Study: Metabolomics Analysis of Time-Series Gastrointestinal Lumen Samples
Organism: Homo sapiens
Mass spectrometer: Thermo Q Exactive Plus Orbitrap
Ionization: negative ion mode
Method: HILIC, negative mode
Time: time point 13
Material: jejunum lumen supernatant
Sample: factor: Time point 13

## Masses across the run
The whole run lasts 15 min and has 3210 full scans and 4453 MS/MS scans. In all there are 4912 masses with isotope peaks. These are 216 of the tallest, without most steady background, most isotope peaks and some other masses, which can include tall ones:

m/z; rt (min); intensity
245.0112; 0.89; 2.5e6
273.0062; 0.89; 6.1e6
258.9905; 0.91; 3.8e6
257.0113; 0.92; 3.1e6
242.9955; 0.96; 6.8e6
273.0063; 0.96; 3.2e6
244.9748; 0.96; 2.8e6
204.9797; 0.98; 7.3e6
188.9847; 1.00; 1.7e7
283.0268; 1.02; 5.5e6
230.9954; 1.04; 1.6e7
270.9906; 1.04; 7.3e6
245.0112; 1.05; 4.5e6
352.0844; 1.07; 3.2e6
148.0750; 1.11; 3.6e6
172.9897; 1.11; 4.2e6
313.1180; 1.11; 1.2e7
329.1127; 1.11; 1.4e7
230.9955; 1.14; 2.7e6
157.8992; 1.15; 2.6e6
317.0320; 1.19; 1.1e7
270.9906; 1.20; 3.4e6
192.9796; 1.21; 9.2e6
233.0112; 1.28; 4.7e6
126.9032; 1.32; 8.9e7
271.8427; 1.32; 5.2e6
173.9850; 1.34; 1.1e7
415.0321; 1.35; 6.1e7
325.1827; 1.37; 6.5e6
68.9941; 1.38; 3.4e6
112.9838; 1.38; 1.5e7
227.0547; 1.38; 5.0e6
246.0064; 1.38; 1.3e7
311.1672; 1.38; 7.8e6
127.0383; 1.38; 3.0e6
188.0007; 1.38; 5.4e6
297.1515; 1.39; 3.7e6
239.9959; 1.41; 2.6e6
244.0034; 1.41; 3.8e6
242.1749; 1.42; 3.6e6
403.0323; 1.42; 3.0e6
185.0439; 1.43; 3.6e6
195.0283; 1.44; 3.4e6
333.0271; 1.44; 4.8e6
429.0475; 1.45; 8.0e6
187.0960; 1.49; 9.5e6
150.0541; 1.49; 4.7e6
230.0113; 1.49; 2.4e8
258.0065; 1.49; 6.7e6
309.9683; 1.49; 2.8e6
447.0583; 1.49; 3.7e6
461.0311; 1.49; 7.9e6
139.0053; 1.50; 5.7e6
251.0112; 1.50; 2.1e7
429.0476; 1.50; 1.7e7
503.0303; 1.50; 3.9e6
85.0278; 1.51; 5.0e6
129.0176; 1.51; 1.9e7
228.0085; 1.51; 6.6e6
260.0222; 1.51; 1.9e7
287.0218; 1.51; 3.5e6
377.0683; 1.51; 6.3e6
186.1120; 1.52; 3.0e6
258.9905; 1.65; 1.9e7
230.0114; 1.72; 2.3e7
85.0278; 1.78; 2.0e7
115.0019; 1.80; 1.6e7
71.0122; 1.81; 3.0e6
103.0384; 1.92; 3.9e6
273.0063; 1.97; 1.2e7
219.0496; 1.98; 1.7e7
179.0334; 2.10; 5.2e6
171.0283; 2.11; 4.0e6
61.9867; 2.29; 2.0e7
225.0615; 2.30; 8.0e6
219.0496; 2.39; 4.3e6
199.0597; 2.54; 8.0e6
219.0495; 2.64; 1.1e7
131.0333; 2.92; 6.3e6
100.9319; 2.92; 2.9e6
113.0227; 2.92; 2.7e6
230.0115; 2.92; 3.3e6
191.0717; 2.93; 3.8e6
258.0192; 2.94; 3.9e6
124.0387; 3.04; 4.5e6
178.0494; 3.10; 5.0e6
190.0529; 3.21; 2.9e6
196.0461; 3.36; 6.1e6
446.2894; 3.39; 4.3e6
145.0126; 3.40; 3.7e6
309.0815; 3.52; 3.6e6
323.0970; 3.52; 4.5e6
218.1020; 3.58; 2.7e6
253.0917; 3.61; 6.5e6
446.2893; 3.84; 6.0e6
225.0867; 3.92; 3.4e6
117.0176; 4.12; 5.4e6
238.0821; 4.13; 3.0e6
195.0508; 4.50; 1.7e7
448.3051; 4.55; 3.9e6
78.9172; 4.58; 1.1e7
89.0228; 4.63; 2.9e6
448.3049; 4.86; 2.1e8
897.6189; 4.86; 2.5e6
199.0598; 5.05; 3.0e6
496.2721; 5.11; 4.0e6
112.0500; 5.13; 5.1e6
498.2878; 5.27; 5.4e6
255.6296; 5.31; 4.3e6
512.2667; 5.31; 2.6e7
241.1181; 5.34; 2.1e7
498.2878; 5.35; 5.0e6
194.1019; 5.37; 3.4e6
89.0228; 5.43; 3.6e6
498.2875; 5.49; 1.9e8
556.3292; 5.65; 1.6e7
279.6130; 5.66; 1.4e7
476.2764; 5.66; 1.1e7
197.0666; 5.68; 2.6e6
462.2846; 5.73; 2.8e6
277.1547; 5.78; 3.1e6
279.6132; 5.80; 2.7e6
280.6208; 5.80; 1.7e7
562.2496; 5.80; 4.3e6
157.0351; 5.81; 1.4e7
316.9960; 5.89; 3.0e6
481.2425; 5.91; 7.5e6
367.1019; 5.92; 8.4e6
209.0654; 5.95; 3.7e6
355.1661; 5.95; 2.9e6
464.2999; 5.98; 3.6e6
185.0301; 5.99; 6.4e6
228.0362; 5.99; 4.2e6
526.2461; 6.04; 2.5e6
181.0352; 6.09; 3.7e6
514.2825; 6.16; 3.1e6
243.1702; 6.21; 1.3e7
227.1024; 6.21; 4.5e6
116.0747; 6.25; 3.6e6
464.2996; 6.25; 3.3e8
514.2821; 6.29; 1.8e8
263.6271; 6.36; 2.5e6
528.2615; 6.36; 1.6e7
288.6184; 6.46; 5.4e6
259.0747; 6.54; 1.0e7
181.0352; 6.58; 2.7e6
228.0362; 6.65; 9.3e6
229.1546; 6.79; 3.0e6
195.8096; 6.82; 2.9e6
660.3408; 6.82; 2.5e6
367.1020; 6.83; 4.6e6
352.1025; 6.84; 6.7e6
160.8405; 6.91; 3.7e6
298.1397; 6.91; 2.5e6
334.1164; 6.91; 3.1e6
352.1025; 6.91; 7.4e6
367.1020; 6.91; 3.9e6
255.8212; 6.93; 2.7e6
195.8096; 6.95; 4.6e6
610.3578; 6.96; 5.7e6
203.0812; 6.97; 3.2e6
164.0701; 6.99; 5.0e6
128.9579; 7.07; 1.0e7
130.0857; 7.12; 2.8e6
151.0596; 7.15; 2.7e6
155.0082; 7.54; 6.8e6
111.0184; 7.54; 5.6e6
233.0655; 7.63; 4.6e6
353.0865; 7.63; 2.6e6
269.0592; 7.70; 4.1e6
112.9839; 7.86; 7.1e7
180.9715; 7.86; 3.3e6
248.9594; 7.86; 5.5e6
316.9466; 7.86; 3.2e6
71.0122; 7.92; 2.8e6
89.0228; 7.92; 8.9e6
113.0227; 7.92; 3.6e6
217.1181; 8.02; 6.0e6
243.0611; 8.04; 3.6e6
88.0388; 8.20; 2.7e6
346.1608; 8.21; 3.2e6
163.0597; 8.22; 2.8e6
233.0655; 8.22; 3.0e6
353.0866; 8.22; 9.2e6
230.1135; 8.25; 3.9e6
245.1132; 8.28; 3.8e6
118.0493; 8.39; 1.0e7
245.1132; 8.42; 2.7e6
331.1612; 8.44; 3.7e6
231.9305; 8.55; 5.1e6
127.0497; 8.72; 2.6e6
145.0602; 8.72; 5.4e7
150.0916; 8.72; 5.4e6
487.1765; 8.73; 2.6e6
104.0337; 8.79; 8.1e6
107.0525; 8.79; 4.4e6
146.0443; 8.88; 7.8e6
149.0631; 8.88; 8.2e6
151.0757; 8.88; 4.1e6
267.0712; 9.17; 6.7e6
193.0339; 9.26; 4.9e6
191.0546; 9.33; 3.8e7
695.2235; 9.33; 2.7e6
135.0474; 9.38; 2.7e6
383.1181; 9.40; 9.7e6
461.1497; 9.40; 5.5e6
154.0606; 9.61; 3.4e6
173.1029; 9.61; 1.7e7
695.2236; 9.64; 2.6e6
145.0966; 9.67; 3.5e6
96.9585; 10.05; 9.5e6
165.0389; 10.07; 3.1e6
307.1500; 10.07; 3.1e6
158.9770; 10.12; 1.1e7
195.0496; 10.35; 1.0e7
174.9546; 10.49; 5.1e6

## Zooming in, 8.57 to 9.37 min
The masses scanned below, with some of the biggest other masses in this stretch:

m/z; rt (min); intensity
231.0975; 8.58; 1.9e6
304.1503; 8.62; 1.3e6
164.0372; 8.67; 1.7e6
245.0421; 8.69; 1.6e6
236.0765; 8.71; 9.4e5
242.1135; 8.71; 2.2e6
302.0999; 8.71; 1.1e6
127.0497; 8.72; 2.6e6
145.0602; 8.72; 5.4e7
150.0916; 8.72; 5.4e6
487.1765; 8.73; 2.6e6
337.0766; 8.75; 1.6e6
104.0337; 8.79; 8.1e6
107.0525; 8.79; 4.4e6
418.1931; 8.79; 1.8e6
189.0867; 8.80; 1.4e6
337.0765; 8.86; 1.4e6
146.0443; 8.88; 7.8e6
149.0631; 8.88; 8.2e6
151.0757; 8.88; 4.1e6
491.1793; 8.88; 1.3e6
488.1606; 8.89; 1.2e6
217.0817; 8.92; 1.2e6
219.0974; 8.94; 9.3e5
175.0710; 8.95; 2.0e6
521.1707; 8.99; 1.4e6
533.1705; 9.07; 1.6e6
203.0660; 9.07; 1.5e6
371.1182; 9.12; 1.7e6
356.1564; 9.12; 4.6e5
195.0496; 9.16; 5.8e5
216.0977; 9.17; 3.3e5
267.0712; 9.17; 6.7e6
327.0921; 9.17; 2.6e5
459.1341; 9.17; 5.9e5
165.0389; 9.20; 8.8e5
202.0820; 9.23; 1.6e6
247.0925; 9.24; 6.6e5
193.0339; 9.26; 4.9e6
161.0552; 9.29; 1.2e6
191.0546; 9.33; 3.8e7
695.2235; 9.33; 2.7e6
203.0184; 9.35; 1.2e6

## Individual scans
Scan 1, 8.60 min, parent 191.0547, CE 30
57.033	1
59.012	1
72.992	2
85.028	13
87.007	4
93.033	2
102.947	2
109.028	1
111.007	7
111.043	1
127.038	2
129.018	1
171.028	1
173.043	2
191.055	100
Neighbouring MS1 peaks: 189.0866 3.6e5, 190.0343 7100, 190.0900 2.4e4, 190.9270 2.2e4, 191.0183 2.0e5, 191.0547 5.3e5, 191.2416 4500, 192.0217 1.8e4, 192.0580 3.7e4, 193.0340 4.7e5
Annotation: [M-H]- of C7H12O6. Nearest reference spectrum Quinic acid, O=C(O)C1(O)CC(O)C(O)C(O)C1; the fit is partial, so an isomer is as likely. Compound class: Organooxygen compounds.
Assigned peaks: 59.012 C2H3O2-; 85.028 C4H5O2-; 87.007 C3H3O3-; 93.033 C6H5O-; 109.028 C6H5O2-; 111.043 C6H7O2- (CH4O4 lost); 127.038 C6H7O3- (CH2O2 + H2O lost); 173.043 C7H9O5- (H2O lost); 191.055 C7H11O6- (precursor)

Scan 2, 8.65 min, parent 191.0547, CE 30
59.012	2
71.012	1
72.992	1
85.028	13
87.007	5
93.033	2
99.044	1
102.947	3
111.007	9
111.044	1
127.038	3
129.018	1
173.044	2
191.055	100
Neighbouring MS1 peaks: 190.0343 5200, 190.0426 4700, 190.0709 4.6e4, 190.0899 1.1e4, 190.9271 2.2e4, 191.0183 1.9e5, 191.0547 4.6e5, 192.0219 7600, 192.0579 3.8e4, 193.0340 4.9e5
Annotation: Formula C7H12O6, ion [M-H]-. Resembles Quinic acid (O=C(O)C1(O)CC(O)C(O)C(O)C1) but not peak for peak; possibly an isomer. Class: Organooxygen compounds.
Assigned peaks: 59.012 C2H3O2-; 71.012 C3H3O2-; 85.028 C4H5O2-; 87.007 C3H3O3-; 93.033 C6H5O-; 111.044 C6H7O2- (CH4O4 lost); 127.038 C6H7O3- (CH2O2 + H2O lost); 173.044 C7H9O5- (H2O lost); 191.055 C7H11O6- (precursor)

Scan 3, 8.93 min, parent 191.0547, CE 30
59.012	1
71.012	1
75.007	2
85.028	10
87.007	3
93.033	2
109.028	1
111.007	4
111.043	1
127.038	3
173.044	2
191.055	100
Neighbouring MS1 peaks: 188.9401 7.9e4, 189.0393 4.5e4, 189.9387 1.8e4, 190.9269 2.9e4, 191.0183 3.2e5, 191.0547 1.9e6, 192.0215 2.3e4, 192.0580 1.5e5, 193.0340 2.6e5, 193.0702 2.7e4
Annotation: C7H12O6, seen as [M-H]-. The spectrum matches Quinic acid, O=C(O)C1(O)CC(O)C(O)C(O)C1 (MSI level 2).
Assigned peaks: 59.012 C2H3O2- acetate or sugar cross-ring ion; 71.012 C3H3O2-; 85.028 C4H5O2-; 87.007 C3H3O3-; 93.033 C6H5O-; 109.028 C6H5O2-; 111.043 C6H7O2- (CH4O4 lost); 127.038 C6H7O3- (CH2O2 + H2O lost); 173.044 C7H9O5- (H2O lost); 191.055 C7H11O6- (precursor)

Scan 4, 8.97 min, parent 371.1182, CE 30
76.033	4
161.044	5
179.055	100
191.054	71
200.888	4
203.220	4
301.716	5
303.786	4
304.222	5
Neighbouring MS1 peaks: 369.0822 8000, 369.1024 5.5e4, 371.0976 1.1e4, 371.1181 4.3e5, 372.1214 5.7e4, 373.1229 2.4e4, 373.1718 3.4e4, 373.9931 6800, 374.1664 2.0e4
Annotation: Composition C13H23O12-; not identified further.
Assigned peaks: 161.044 C6H9O5-; 179.055 C6H11O6-; 191.054 C7H11O6-

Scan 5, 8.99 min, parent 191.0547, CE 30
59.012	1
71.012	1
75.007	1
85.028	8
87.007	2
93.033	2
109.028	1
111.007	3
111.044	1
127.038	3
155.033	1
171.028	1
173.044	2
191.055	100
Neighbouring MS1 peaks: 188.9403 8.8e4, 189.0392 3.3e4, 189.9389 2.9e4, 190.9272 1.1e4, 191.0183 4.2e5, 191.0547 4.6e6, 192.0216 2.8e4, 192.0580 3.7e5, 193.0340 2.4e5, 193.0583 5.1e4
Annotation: Neutral formula C7H12O6 ([M-H]-); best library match Quinic acid, SMILES O=C(O)C1(O)CC(O)C(O)C(O)C1.
Assigned peaks: 59.012 C2H3O2- acetate or sugar cross-ring ion; 71.012 C3H3O2-; 85.028 C4H5O2-; 87.007 C3H3O3-; 93.033 C6H5O-; 109.028 C6H5O2-; 111.044 C6H7O2- (CH4O4 lost); 127.038 C6H7O3- (CH2O2 + H2O lost); 173.044 C7H9O5- (H2O lost); 191.055 C7H11O6- (precursor)

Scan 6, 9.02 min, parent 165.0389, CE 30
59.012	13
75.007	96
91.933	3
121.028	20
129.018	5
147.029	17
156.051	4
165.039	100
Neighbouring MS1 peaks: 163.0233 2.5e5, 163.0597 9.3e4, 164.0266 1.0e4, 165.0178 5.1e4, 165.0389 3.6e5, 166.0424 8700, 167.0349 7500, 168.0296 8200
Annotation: Composition C5H9O6-; not identified further.
Assigned peaks: 59.012 C2H3O2-; 75.007 C2H3O3- (C3H6O3 lost); 129.018 C5H5O4- (2 H2O lost); 147.029 C5H7O5- (H2O lost); 165.039 C5H9O6- (precursor)

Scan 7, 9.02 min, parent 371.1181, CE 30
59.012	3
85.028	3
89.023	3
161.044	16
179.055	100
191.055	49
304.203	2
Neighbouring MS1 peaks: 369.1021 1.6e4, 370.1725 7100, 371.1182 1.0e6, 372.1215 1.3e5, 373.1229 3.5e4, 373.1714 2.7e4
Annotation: Composition C13H23O12-; not identified further.
Assigned peaks: 161.044 C6H9O5-; 179.055 C6H11O6-; 191.055 C7H11O6-

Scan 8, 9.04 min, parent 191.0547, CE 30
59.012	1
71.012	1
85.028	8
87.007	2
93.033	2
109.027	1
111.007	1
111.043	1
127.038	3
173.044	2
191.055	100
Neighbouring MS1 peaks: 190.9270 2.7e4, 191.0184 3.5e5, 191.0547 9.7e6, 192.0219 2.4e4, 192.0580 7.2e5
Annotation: Neutral formula C7H12O6 ([M-H]-); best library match Quinic acid, SMILES O=C(O)C1(O)CC(O)C(O)C(O)C1. Compound class: Organic oxygen compounds / Organooxygen compounds.
Assigned peaks: 59.012 C2H3O2- acetate or sugar cross-ring ion; 71.012 C3H3O2-; 85.028 C4H5O2-; 87.007 C3H3O3-; 93.033 C6H5O-; 109.027 C6H5O2-; 111.043 C6H7O2- (CH4O4 lost); 127.038 C6H7O3- (CH2O2 + H2O lost); 173.044 C7H9O5- (H2O lost); 191.055 C7H11O6- (precursor)

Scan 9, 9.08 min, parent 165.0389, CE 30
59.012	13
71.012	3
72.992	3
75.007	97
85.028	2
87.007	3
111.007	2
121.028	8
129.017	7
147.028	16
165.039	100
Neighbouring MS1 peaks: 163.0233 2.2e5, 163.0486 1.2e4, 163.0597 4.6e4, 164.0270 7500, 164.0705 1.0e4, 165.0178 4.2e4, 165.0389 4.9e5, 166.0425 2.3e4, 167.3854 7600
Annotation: Composition C5H9O6-; not identified further. Likely class: Organooxygen compounds.
Assigned peaks: 59.012 C2H3O2-; 75.007 C2H3O3- (C3H6O3 lost); 129.017 C5H5O4- (2 H2O lost); 147.028 C5H7O5- (H2O lost); 165.039 C5H9O6- (precursor)

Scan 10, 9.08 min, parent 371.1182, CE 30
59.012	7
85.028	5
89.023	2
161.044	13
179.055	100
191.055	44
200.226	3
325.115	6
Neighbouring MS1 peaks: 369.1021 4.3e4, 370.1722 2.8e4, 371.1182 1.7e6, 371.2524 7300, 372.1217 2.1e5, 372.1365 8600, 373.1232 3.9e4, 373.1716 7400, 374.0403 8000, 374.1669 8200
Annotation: Composition C13H23O12-; not identified further.
Assigned peaks: 59.012 C2H3O2-; 85.028 C4H5O2-; 161.044 C6H9O5-; 179.055 C6H11O6-; 191.055 C7H11O6-

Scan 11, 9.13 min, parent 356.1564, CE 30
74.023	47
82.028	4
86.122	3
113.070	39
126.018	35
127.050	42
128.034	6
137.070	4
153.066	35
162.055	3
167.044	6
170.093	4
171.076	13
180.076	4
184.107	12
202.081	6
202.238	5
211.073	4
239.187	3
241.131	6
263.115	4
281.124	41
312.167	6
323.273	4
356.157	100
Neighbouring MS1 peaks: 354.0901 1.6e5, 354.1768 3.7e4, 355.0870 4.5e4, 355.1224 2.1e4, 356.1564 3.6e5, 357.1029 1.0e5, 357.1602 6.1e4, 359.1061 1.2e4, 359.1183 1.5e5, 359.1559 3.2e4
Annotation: Likely formula C14H23N5O6 ([M-H]-, ion C14H22N5O6-).
Possible structures for C14H23N5O6 [M-H]- (probability): NC(=O)CCC(NC(=O)CNC(=O)C1CCCN1)C(=O)NCC(=O)O (in silico), p=12%; NCC(=O)N1CCCC1C(=O)NC(CCC(N)=O)C(=O)NCC(=O)O (in silico), p=4%; other, p=84%
Assigned peaks: 74.023 C2H4NO2-; 113.070 C5H9N2O-; 126.018 C5H4NO3-; 127.050 C5H7N2O2-; 128.034 C5H6NO3-; 137.070 C7H9N2O-; 153.066 C7H9N2O2-; 162.055 C9H8NO2-; 167.044 C7H7N2O3-; 171.076 C7H11N2O3-; 180.076 C8H10N3O2-; 184.107 C8H14N3O2-; 202.081 C7H12N3O4-; 263.115 C12H15N4O3- (C2H7NO3 lost); 312.167 C13H22N5O4- (CO2 lost); 356.157 C14H22N5O6- (precursor)

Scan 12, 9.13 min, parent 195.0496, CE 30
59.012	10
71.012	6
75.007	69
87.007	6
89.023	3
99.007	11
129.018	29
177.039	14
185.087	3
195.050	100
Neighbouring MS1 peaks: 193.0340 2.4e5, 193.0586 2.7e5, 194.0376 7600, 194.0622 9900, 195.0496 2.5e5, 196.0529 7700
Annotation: Tentative: Gluconic acid (C6H12O7, [M-H]-), O=C(O)C(O)C(O)C(O)C(O)CO, or a close isomer. Regioisomers cannot be ruled out by MS2. Belongs to Organic oxygen compounds / Organooxygen compounds.
Assigned peaks: 59.012 C2H3O2-; 71.012 C3H3O2-; 75.007 C2H3O3-; 87.007 C3H3O3-; 99.007 C4H3O3-; 129.018 C5H5O4-; 177.039 C6H9O6- (H2O lost); 195.050 C6H11O7- (precursor)

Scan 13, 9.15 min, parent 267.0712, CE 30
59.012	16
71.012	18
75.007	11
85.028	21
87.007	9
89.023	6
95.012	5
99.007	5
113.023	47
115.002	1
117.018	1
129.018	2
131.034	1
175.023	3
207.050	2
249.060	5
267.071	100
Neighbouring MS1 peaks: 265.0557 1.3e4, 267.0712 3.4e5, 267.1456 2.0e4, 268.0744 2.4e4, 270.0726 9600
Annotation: Composition C9H15O9-; not identified further.
Assigned peaks: 59.012 C2H3O2-; 71.012 C3H3O2-; 75.007 C2H3O3-; 85.028 C4H5O2-; 87.007 C3H3O3-; 89.023 C3H5O3-; 95.012 C5H3O2-; 99.007 C4H3O3-; 113.023 C5H5O3-; 129.018 C5H5O4-; 175.023 C6H7O6- (C3H8O3 lost); 249.060 C9H13O8- (H2O lost); 267.071 C9H15O9- (precursor)

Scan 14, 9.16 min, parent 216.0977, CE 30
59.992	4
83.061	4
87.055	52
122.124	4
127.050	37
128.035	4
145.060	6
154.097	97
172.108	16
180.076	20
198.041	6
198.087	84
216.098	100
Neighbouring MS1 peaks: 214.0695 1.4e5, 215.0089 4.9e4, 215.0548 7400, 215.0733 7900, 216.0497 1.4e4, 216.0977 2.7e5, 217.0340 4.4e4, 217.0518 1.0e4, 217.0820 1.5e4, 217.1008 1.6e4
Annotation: C8H15N3O4, seen as [M-H]-. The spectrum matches Alanyl-l-glutamine, CC(N)C(=O)NC(CCC(N)=O)C(=O)O (MSI level 2). Stereochemistry is not determined. Class: Carboxylic acids and derivatives.
Assigned peaks: 87.055 C3H7N2O-; 127.050 C5H7N2O2- (C3H7NO2 lost); 145.060 C5H9N2O3- (C3H5NO lost); 154.097 C7H12N3O- (CH2O3 lost); 172.108 C7H14N3O2- (CO2 lost); 180.076 C8H10N3O2- (2 H2O lost); 198.087 C8H12N3O3- (H2O lost); 216.098 C8H14N3O4- (precursor)

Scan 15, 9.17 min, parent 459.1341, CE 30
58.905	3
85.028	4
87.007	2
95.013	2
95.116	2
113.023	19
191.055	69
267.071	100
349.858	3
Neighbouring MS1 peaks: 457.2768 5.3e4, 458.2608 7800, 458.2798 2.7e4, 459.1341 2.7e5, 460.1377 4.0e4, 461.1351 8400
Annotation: Ion formula probably C15H22F3N4O9-. This ion alone may not settle the call.

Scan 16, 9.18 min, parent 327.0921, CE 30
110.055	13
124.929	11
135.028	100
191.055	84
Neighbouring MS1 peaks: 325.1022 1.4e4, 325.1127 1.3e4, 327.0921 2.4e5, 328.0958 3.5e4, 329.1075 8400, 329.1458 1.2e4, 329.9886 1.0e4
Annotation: Composition C11H19O11-; not identified further. This ion alone may not settle the call.
Assigned peaks: 135.028 C4H7O5-; 191.055 C7H11O6-

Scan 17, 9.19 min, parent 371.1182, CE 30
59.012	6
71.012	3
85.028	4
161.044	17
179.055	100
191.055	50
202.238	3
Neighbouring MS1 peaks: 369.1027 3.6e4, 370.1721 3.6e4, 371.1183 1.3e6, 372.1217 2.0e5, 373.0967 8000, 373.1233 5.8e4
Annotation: Composition C13H23O12-; not identified further.
Assigned peaks: 59.012 C2H3O2-; 161.044 C6H9O5-; 179.055 C6H11O6-; 191.055 C7H11O6-

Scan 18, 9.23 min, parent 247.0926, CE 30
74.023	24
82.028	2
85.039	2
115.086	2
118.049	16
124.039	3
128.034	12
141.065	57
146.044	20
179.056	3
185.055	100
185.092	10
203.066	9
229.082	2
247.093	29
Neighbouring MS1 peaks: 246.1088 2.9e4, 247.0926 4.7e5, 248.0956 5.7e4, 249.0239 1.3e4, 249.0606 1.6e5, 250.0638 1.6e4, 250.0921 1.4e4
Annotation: Putatively Glu-Thr (C9H16N2O6, [M-H]-): CC(O)C(NC(=O)C(N)CCC(=O)O)C(=O)O. (Organic acids and derivatives > Carboxylic acids and derivatives).
Assigned peaks: 74.023 C2H4NO2- glycinate; 82.028 C4H4NO-; 85.039 C3H5N2O-; 115.086 C5H11N2O-; 118.049 C4H8NO3-; 124.039 C6H6NO2-; 128.034 C5H6NO3-; 141.065 C6H9N2O2-; 146.044 C5H8NO4-; 185.055 C7H9N2O4- (C2H6O2 lost); 185.092 C8H13N2O3- (CH2O3 lost); 203.066 C7H11N2O5- (C2H4O lost); 229.082 C9H13N2O5- (H2O lost); 247.093 C9H15N2O6- (precursor)

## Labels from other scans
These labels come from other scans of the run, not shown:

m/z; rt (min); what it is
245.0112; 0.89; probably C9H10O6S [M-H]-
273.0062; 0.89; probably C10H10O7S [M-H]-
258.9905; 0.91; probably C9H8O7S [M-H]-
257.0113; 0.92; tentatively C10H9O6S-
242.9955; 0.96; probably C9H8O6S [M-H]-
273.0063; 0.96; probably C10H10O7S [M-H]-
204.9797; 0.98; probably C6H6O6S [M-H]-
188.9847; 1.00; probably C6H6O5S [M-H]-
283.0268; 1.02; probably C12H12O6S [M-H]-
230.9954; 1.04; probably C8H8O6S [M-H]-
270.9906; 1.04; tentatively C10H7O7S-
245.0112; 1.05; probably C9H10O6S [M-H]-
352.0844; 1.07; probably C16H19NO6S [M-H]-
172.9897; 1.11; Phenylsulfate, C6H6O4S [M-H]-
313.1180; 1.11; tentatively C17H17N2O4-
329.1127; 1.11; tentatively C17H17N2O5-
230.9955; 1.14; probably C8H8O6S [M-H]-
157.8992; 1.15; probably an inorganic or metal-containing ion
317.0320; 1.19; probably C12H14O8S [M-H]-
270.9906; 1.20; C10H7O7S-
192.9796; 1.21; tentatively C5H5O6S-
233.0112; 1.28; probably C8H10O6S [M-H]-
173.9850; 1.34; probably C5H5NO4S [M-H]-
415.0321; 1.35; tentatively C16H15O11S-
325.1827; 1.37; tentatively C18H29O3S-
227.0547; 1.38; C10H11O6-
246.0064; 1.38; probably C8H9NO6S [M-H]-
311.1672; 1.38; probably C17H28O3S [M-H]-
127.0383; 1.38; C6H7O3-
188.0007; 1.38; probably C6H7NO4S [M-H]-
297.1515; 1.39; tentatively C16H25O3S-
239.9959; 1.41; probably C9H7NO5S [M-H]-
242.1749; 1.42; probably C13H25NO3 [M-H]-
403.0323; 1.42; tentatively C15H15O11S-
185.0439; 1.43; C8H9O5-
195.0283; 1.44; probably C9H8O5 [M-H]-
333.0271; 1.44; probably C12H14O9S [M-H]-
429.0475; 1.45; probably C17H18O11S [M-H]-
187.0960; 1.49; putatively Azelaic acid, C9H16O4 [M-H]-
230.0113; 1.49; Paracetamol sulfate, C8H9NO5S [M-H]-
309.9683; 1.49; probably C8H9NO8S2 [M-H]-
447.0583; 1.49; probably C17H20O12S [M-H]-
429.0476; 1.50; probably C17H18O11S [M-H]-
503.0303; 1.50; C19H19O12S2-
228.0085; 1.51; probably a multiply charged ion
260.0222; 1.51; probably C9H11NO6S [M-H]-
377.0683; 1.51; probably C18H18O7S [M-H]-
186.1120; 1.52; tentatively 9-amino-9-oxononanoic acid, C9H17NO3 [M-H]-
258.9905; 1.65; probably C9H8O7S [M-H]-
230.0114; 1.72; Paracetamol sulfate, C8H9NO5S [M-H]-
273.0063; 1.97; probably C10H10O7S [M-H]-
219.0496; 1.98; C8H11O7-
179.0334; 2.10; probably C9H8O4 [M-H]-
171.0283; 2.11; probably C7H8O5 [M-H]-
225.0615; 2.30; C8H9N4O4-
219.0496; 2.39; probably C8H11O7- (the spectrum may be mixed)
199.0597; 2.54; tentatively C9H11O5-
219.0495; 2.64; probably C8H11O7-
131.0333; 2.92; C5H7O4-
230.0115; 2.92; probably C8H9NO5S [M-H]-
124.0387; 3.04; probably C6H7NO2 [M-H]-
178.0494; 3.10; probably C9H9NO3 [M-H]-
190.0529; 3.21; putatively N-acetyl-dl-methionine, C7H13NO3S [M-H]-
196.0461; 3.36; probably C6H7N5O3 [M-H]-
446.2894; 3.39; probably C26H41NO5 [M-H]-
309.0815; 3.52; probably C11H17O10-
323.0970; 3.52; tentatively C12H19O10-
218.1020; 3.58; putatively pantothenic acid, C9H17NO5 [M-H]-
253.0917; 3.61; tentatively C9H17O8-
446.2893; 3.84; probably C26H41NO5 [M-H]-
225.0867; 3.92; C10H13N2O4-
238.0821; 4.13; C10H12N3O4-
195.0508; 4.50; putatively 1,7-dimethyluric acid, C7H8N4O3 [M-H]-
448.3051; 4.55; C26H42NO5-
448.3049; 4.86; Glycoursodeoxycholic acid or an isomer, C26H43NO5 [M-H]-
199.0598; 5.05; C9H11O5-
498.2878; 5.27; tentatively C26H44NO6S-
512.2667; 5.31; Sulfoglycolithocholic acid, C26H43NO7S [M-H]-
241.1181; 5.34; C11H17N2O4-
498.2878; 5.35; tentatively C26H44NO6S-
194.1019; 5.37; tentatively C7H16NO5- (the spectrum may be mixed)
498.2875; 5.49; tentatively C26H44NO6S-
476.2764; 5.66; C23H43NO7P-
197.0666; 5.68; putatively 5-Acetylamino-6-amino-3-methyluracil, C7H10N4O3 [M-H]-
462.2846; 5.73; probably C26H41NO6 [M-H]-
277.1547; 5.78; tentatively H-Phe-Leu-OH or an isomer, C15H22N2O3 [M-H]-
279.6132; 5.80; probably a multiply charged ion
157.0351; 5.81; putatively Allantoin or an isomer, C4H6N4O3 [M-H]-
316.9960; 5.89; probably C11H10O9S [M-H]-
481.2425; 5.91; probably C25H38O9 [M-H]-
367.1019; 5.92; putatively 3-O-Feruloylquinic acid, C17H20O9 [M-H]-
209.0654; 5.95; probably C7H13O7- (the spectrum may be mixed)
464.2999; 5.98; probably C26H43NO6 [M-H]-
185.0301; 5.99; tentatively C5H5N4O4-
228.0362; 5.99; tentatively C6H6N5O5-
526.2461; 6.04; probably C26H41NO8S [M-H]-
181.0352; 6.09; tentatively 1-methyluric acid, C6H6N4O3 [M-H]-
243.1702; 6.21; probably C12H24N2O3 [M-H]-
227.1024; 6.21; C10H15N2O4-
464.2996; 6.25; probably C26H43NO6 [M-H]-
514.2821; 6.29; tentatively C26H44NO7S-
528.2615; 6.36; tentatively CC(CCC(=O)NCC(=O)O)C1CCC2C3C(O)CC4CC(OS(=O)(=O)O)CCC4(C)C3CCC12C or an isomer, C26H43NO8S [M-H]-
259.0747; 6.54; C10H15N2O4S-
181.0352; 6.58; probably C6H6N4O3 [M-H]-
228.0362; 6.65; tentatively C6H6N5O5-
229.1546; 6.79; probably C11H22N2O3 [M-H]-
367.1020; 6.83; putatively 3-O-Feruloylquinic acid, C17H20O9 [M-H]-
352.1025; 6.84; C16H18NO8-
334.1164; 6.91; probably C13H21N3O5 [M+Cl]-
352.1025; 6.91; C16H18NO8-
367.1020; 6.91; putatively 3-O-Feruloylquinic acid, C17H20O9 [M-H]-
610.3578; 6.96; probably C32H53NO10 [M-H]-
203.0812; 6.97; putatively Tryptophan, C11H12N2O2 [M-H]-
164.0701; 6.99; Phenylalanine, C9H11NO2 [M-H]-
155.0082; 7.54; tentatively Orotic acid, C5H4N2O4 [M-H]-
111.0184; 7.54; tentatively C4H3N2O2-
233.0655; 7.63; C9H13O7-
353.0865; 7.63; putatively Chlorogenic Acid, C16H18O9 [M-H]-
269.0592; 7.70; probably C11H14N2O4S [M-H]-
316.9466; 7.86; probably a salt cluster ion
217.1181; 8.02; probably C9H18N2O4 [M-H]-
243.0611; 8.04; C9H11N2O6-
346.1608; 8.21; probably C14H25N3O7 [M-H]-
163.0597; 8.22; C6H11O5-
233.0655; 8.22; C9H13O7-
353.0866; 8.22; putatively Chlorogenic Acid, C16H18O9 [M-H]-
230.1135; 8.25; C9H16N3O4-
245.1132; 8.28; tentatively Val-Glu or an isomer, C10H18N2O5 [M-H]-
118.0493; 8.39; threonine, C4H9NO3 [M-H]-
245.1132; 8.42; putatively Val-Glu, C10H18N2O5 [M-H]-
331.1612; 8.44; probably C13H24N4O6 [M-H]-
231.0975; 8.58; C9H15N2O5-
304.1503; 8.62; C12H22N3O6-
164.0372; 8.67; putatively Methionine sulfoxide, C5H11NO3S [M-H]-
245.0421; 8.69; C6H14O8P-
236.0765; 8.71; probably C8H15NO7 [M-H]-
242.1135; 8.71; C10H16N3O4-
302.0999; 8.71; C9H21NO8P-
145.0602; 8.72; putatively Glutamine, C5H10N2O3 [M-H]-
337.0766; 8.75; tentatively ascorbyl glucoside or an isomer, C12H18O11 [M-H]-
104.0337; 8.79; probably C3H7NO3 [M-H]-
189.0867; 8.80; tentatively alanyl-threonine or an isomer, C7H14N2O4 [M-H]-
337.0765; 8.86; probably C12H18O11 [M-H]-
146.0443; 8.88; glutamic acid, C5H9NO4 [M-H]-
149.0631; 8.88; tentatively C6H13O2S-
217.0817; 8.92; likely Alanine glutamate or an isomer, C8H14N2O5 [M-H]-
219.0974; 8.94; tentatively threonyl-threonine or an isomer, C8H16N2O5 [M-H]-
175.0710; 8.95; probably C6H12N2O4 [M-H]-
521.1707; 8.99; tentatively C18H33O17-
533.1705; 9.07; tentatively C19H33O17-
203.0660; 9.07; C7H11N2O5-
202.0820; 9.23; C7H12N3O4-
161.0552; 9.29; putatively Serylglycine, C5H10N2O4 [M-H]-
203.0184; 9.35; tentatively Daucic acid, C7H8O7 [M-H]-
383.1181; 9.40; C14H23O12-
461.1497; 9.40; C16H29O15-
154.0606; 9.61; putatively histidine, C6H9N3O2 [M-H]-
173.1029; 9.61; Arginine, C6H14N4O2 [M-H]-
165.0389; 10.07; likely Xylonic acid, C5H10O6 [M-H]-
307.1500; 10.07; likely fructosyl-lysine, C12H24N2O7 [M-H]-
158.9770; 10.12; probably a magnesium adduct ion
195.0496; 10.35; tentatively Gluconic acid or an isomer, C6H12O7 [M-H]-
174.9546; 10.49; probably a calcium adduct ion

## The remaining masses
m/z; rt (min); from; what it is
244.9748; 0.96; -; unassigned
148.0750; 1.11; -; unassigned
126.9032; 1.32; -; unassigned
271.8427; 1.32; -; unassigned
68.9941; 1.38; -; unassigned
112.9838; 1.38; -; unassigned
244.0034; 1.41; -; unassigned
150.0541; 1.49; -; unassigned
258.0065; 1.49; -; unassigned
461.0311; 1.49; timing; probably [2M-H]- of the molecule that gives 230.0113 (Paracetamol sulfate)
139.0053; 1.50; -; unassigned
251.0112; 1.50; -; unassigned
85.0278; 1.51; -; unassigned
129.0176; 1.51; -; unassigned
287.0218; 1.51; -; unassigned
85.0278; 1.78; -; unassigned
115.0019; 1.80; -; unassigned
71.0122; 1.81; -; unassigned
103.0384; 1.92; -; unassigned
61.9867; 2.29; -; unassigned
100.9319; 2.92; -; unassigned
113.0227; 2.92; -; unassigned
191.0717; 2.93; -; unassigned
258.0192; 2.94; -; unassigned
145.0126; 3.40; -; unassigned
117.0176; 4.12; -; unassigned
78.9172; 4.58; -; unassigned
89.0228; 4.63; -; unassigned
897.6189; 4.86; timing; probably [2M-H]- of the molecule that gives 448.3049 (Glycoursodeoxycholic acid or an isomer)
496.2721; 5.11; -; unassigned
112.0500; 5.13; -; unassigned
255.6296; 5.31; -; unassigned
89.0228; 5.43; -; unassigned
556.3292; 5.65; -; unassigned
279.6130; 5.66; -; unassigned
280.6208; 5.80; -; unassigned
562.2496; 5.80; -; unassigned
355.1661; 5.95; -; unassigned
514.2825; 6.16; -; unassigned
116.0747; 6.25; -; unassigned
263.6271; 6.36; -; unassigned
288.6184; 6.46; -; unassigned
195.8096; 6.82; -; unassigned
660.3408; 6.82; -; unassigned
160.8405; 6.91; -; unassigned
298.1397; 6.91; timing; probably [M-H]- of the molecule that gives 334.1164 (C13H21N3O5)
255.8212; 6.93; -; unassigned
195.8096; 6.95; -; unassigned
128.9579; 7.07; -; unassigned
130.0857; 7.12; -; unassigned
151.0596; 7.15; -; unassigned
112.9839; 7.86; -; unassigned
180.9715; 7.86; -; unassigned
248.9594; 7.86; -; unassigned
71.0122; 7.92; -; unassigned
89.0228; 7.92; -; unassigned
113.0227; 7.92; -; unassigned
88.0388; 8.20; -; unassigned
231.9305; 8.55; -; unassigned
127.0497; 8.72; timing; probably [M-H-H2O]- of the molecule that gives 145.0602 (putatively Glutamine)
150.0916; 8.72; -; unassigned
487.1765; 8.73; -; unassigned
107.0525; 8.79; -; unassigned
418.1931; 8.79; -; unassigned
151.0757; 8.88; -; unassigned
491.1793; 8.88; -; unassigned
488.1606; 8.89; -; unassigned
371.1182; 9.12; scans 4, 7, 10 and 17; C13H23O12-
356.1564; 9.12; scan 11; probably C14H23N5O6 [M-H]-
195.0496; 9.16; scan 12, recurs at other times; tentatively Gluconic acid or an isomer, C6H12O7 [M-H]- (perhaps background, or a peak's tail)
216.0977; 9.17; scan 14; putatively Alanyl-l-glutamine, C8H15N3O4 [M-H]-
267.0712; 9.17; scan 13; C9H15O9-
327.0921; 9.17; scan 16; probably C11H19O11-
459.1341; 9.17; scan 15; tentatively C15H22F3N4O9-
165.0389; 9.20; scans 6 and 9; C5H9O6-
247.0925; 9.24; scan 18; putatively Glu-Thr, C9H16N2O6 [M-H]-
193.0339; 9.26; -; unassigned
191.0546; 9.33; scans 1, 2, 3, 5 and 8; putatively Quinic acid, C7H12O6 [M-H]-
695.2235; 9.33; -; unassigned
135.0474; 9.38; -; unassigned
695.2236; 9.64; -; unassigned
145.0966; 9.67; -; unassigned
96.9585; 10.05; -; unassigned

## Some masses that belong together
- At 1.49 min, 2 masses probably come from one molecule, Paracetamol sulfate (C8H9NO5S): 230.0113 [M-H]- and 461.0311 [2M-H]-.
- At 4.86 min, 2 masses probably come from one molecule, Glycoursodeoxycholic acid or an isomer (C26H43NO5): 448.3049 [M-H]- and 897.6189 [2M-H]-.
- At 6.91 min, 2 masses probably come from one molecule, C13H21N3O5: 334.1164 [M+Cl]- and 298.1397 [M-H]-.
- At 8.72 min, 2 masses probably come from one molecule, putatively Glutamine (C5H10N2O3): 145.0602 [M-H]- and 127.0497 [M-H-H2O]-.